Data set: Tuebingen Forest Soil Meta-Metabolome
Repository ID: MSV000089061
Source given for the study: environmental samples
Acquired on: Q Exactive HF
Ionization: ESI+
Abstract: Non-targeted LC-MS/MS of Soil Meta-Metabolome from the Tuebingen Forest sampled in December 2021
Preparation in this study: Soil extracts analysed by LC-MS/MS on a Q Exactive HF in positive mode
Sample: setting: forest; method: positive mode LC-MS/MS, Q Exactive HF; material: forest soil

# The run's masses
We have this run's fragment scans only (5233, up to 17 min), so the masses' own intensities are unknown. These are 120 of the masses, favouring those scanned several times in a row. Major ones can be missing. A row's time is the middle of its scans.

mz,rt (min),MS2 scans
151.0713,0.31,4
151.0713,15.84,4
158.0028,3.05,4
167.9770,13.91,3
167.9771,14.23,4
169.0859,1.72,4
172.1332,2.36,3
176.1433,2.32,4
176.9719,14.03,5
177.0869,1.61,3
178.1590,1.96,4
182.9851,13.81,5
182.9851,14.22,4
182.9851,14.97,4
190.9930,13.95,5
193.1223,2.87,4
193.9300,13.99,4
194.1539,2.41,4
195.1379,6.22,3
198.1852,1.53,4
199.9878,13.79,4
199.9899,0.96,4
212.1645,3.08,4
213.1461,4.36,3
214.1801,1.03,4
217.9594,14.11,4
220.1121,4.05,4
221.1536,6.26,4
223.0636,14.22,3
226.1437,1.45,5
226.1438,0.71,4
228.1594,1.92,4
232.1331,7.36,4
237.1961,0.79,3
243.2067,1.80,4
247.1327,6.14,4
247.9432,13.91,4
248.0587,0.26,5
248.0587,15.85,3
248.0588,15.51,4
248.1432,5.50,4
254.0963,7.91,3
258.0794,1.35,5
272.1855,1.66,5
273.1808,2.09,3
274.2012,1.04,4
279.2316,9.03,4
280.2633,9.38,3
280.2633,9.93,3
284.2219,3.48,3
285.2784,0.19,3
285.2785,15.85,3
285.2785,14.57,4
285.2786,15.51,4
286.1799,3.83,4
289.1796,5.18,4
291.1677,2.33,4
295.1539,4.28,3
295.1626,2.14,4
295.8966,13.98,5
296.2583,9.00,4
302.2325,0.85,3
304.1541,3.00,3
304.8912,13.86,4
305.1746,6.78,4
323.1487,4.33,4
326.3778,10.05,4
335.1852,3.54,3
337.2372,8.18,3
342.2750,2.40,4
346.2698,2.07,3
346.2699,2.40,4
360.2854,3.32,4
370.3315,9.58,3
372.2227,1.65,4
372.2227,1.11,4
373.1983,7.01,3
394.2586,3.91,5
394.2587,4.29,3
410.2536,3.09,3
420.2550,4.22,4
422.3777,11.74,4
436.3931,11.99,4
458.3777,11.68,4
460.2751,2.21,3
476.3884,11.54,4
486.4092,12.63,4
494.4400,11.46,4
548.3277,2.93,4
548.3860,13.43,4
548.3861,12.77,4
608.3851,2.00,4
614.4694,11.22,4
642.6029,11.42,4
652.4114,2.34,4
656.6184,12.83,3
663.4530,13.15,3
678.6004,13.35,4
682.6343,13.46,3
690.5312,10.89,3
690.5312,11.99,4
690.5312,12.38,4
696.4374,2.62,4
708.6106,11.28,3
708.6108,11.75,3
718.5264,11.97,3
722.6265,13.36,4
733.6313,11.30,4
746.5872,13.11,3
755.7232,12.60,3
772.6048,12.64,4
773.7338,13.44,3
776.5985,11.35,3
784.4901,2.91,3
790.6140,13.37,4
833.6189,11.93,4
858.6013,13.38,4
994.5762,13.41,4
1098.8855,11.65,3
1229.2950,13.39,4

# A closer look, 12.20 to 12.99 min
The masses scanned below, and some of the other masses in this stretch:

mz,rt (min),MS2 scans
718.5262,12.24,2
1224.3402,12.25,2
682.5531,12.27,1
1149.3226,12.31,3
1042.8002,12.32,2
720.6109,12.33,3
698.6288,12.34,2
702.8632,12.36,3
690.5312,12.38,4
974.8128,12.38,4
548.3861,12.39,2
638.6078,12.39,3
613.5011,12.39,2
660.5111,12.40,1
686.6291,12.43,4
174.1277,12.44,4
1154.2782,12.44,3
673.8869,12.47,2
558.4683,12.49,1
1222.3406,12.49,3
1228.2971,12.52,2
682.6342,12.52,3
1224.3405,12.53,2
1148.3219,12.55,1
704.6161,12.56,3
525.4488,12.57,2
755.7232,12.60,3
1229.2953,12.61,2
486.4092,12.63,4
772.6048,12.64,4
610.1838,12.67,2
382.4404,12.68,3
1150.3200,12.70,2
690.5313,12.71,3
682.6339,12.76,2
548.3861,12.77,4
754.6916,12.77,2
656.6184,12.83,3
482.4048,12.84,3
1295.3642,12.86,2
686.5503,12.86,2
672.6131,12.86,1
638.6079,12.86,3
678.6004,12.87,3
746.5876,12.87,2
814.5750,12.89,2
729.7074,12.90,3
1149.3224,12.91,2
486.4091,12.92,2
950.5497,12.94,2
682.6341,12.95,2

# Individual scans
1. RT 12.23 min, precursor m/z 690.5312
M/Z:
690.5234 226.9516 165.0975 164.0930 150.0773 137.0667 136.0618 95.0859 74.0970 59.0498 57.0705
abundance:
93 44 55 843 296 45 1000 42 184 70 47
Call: Small ions: 164.0930 C7H10N5+, 150.0773 C6H8N5+, 136.0618 C5H6N5+, 74.0970 C4H12N+.

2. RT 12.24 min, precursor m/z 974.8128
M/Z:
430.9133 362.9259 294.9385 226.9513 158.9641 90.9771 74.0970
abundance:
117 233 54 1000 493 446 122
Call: Reads as salt cluster ion. Confidence 0.88.

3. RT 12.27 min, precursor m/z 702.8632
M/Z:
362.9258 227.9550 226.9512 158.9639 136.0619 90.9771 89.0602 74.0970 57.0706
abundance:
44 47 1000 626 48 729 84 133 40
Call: Small ions: 89.0602 C4H9O2+, 74.0970 C4H12N+.

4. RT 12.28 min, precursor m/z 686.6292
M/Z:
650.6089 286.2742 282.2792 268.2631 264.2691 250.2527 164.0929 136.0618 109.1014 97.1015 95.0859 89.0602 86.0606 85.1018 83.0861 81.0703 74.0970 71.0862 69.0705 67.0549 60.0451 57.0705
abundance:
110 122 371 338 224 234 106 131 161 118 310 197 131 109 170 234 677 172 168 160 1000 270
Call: Tentatively the lipid Cer 41:0;O5 (C41H83NO6, [M+H]+). Confidence 0.51.
Annotated peaks:
57.0705: C4H9+
60.0451: C2H6NO+
67.0549: C5H7+
69.0705: C5H9+
71.0862: C5H11+
74.0970: C4H12N+
81.0703: C6H9+
83.0861: C6H11+
85.1018: C6H13+
86.0606: C4H8NO+
95.0859: C7H11+
97.1015: C7H13+
109.1014: C8H13+
164.0929: C6H14NO4+
250.2527: C17H32N+
264.2691: C18H34N+
268.2631: C17H34NO+
282.2792: C18H36NO+
286.2742: C17H36NO2+
650.6089: C41H80NO4+ (loss of 2 H2O)

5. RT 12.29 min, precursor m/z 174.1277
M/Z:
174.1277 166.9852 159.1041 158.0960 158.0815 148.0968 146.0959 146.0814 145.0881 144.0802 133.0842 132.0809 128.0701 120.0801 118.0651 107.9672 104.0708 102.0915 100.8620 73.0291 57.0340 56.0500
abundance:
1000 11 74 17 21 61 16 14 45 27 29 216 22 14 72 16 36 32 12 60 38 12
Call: Tentatively 2,2,4-Trimethyl-1,2-dihydroquinoline, CC1=CC(C)(C)Nc2ccccc21 (C12H15N, [M+H]+). This scan alone may not settle the call. Confidence 0.53.
Candidates for C12H15N [M+H]+, with the chance of each:
2,2,4-Trimethyl-1,2-dihydroquinoline, CC1=CC(C)(C)Nc2ccccc21: 53%
2,3,3a,4,5,6-hexahydro-1H-benzo[de]quinoline, c1cc2c3c(c1)NCCC3CCC2: 3%
not listed: 44%
Annotated peaks:
56.0500: C3H6N+
118.0651: C8H8N+ (loss of C4H8)
120.0801: C8H10N+ (loss of C4H6)
132.0809: C9H10N+ (loss of C3H6)
144.0802: C10H10N+ (loss of C2H6)
146.0959: C10H12N+ (loss of C2H4)
158.0960: C11H12N+ (loss of CH4)
159.1041: C11H13N+•
174.1277: C12H16N+ precursor

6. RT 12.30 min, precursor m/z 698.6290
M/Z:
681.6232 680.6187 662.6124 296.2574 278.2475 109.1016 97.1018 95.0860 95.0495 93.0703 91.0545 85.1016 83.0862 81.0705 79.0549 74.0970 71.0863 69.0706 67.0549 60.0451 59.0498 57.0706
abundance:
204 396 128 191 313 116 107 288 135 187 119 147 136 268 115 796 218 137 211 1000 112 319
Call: Tentatively the lipid Cer 42:1;O5 (C42H83NO6, [M+H]+). Confidence 0.50.
Annotated peaks:
57.0706: C4H9+
59.0498: C3H7O+
60.0451: C2H6NO+
67.0549: C5H7+
69.0706: C5H9+
71.0863: C5H11+
74.0970: C4H12N+
79.0549: C6H7+
81.0705: C6H9+
83.0862: C6H11+
85.1016: C6H13+
91.0545: C7H7+
93.0703: C7H9+
95.0495: C6H7O+
95.0860: C7H11+
97.1018: C7H13+
109.1016: C8H13+
278.2475: C18H32NO+
680.6187: C42H82NO5+ (loss of H2O)

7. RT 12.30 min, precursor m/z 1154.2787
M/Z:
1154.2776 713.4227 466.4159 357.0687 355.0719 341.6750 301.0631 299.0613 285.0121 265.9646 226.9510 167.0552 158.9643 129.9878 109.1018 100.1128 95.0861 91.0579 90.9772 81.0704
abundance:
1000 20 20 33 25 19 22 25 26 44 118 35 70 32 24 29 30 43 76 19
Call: Small ions: 109.1018 C8H13+, 95.0861 C7H11+, 81.0704 C6H9+.

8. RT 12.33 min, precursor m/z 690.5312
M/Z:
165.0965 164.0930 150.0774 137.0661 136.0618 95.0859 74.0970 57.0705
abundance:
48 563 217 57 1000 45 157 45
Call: Small ions: 164.0930 C7H10N5+, 150.0774 C6H8N5+, 136.0618 C5H6N5+, 74.0970 C4H12N+.

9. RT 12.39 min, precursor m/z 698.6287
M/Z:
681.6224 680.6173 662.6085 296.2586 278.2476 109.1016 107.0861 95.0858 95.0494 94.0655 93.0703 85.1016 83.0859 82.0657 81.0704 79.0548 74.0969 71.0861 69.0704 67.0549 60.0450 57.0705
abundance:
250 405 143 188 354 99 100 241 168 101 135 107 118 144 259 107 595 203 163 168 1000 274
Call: Tentatively the lipid Cer 42:1;O5 (C42H83NO6, [M+H]+). Confidence 0.50.
Annotated peaks:
57.0705: C4H9+
60.0450: C2H6NO+
67.0549: C5H7+
69.0704: C5H9+
71.0861: C5H11+
74.0969: C4H12N+
79.0548: C6H7+
81.0704: C6H9+
82.0657: C5H8N+
83.0859: C6H11+
85.1016: C6H13+
93.0703: C7H9+
94.0655: C6H8N+
95.0494: C6H7O+
95.0858: C7H11+
107.0861: C8H11+
109.1016: C8H13+
278.2476: C18H32NO+
296.2586: C18H34NO2+
662.6085: C42H80NO4+ (loss of 2 H2O)

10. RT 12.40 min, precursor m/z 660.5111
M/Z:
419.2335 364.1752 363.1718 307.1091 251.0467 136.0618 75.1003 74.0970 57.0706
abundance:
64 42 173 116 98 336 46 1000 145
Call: Small ions: 136.0618 C5H6N5+, 74.0970 C4H12N+.

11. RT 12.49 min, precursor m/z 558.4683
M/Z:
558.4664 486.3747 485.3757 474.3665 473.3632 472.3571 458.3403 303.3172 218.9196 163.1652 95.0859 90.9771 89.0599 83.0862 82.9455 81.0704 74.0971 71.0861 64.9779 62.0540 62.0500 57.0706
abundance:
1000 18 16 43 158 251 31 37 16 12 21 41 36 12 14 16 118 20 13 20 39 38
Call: Small ions: 95.0859 C7H11+, 89.0599 C4H9O2+, 81.0704 C6H9+.

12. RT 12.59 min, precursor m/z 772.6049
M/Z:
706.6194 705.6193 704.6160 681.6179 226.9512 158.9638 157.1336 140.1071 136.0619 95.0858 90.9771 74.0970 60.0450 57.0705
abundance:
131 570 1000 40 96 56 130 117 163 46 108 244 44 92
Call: Small ions: 157.1336 C8H17N2O+, 140.1071 C8H14NO+, 136.0619 C5H6N5+, 74.0970 C4H12N+.

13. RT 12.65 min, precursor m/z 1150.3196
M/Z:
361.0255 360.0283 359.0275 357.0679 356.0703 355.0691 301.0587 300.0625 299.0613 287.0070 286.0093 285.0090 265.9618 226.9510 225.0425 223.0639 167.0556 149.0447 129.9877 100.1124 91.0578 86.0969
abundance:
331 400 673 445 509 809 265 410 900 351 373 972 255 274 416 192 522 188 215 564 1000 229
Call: Reads as siloxane background ion. Confidence 0.95.

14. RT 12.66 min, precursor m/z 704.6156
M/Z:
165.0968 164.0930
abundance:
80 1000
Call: Lipid Cer 42:1;O4 (C42H83NO5, [M+Na]+); chains and positions are not fixed. Another ion of the same compound would help confirm this. Confidence 0.92.
Annotated peaks:
164.0930: C6H14NO4+

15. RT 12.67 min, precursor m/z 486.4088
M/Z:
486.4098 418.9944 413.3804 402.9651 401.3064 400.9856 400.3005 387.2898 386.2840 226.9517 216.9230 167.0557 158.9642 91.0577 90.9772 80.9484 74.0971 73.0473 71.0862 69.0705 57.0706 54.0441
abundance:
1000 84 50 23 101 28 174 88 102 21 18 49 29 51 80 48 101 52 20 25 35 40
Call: Small ions: 69.0705 C5H9+.

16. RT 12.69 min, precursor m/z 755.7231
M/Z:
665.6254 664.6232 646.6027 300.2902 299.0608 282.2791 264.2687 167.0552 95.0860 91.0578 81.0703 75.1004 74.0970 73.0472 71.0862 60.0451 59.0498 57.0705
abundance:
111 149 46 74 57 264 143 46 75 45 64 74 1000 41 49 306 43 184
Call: Small ions: 95.0860 C7H11+, 81.0703 C6H9+, 74.0970 C4H12N+.

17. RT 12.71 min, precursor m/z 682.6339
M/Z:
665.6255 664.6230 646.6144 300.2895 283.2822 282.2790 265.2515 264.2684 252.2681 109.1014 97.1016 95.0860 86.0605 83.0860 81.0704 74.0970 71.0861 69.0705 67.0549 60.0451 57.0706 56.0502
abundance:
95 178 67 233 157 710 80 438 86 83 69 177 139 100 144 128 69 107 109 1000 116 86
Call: Tentatively the lipid Cer 42:1;O4 (C42H83NO5, [M+H]+). Confidence 0.53.
Annotated peaks:
56.0502: C3H6N+
57.0706: C4H9+
60.0451: C2H6NO+
67.0549: C5H7+
69.0705: C5H9+
71.0861: C5H11+
74.0970: C4H12N+
81.0704: C6H9+
83.0860: C6H11+
86.0605: C4H8NO+
95.0860: C7H11+
97.1016: C7H13+
109.1014: C8H13+
252.2681: C17H34N+
264.2684: C18H34N+
282.2790: C18H36NO+
300.2895: C18H38NO2+
646.6144: C42H80NO3+ (loss of 2 H2O)
664.6230: C42H82NO4+ (loss of H2O)

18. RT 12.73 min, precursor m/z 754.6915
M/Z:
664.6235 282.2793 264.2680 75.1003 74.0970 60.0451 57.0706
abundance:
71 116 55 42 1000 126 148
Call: The ion is C46H92NO6+. Confidence 0.98.
Annotated peaks:
57.0706: C4H9+
264.2680: C18H34N+
282.2793: C18H36NO+
664.6235: C42H82NO4+ (loss of C4H10O2)

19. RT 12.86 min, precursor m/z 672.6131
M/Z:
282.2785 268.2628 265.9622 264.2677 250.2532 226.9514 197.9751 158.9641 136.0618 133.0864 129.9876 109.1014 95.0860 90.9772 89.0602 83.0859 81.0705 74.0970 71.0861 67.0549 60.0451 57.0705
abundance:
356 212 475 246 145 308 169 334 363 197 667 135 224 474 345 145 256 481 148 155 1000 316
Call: Tentatively the lipid Cer 40:0;O5 (C40H81NO6, [M+H]+). Confidence 0.53.
Annotated peaks:
57.0705: C4H9+
60.0451: C2H6NO+
67.0549: C5H7+
71.0861: C5H11+
74.0970: C4H12N+
81.0705: C6H9+
83.0859: C6H11+
95.0860: C7H11+
109.1014: C8H13+
250.2532: C17H32N+

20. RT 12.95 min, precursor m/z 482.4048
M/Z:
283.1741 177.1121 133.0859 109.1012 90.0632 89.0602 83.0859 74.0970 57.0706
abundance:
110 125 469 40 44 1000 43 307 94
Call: The ion is C25H56NO7+. Confidence 0.95. Likely class: Organooxygen compounds.
Annotated peaks:
57.0706: C4H9+
83.0859: C6H11+
109.1012: C8H13+

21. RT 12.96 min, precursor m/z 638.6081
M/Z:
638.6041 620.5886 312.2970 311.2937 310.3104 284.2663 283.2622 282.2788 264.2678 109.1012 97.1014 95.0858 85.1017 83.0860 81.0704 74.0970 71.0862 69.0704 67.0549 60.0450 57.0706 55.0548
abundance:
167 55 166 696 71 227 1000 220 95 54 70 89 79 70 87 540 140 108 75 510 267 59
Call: Ion formula probably C40H80NO4+.

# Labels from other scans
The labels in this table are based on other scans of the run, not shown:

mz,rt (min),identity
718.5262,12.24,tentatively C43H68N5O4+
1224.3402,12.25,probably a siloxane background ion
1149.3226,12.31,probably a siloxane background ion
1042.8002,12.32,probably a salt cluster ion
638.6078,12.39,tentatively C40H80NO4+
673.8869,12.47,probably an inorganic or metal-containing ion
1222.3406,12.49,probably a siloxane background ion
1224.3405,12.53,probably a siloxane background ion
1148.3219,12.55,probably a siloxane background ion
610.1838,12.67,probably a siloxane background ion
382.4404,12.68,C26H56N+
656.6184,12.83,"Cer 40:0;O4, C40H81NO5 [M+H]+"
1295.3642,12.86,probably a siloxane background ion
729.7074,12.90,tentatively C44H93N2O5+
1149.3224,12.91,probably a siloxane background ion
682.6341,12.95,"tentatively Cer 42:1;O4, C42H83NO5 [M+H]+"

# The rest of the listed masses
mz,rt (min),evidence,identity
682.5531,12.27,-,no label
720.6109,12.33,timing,probably [M+Na]+ of the molecule that gives 698.6288 (tentatively Cer 42:1;O5)
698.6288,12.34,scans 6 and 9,"tentatively Cer 42:1;O5, C42H83NO6 [M+H]+"
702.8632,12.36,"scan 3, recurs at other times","no label (perhaps background, or a peak's tail)"
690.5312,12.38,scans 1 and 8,no label
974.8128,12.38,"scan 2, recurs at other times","probably a salt cluster ion (perhaps background, or a peak's tail)"
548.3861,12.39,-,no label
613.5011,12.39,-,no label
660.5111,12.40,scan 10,no label
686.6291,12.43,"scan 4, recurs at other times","tentatively Cer 41:0;O5, C41H83NO6 [M+H]+ (perhaps background, or a peak's tail)"
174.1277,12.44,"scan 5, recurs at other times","tentatively 2,2,4-Trimethyl-1,2-dihydroquinoline, C12H15N [M+H]+, usually a lab contaminant (perhaps background, or a peak's tail)"
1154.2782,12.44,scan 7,no label
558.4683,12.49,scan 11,no label
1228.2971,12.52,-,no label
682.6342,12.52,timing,probably [M+H]+ of the molecule that gives 704.6161 (likely Cer 42:1;O4)
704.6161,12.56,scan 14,"likely Cer 42:1;O4, C42H83NO5 [M+Na]+"
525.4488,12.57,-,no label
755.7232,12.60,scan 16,no label
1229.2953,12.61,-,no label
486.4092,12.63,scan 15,no label
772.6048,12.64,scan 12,no label
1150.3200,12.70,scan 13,probably a siloxane background ion
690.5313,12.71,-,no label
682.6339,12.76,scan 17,"tentatively Cer 42:1;O4, C42H83NO5 [M+H]+"
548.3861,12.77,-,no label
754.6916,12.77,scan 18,C46H92NO6+
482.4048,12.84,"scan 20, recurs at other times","C25H56NO7+ (perhaps background, or a peak's tail)"
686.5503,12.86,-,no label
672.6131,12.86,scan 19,"tentatively Cer 40:0;O5, C40H81NO6 [M+H]+"
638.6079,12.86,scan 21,tentatively C40H80NO4+
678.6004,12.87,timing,probably [M+Na]+ of the molecule that gives 656.6184 (Cer 40:0;O4)
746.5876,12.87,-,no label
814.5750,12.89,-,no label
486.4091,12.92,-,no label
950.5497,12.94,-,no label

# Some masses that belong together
- At 12.34 min, 2 masses probably come from one molecule, tentatively Cer 42:1;O5 (C42H83NO6): 698.6288 [M+H]+ and 720.6109 [M+Na]+.
- At 12.56 min, 2 masses probably come from one molecule, likely Cer 42:1;O4 (C42H83NO5): 704.6161 [M+Na]+ and 682.6342 [M+H]+.
- At 12.83 min, 2 masses probably come from one molecule, Cer 40:0;O4 (C40H81NO5): 656.6184 [M+H]+ and 678.6004 [M+Na]+.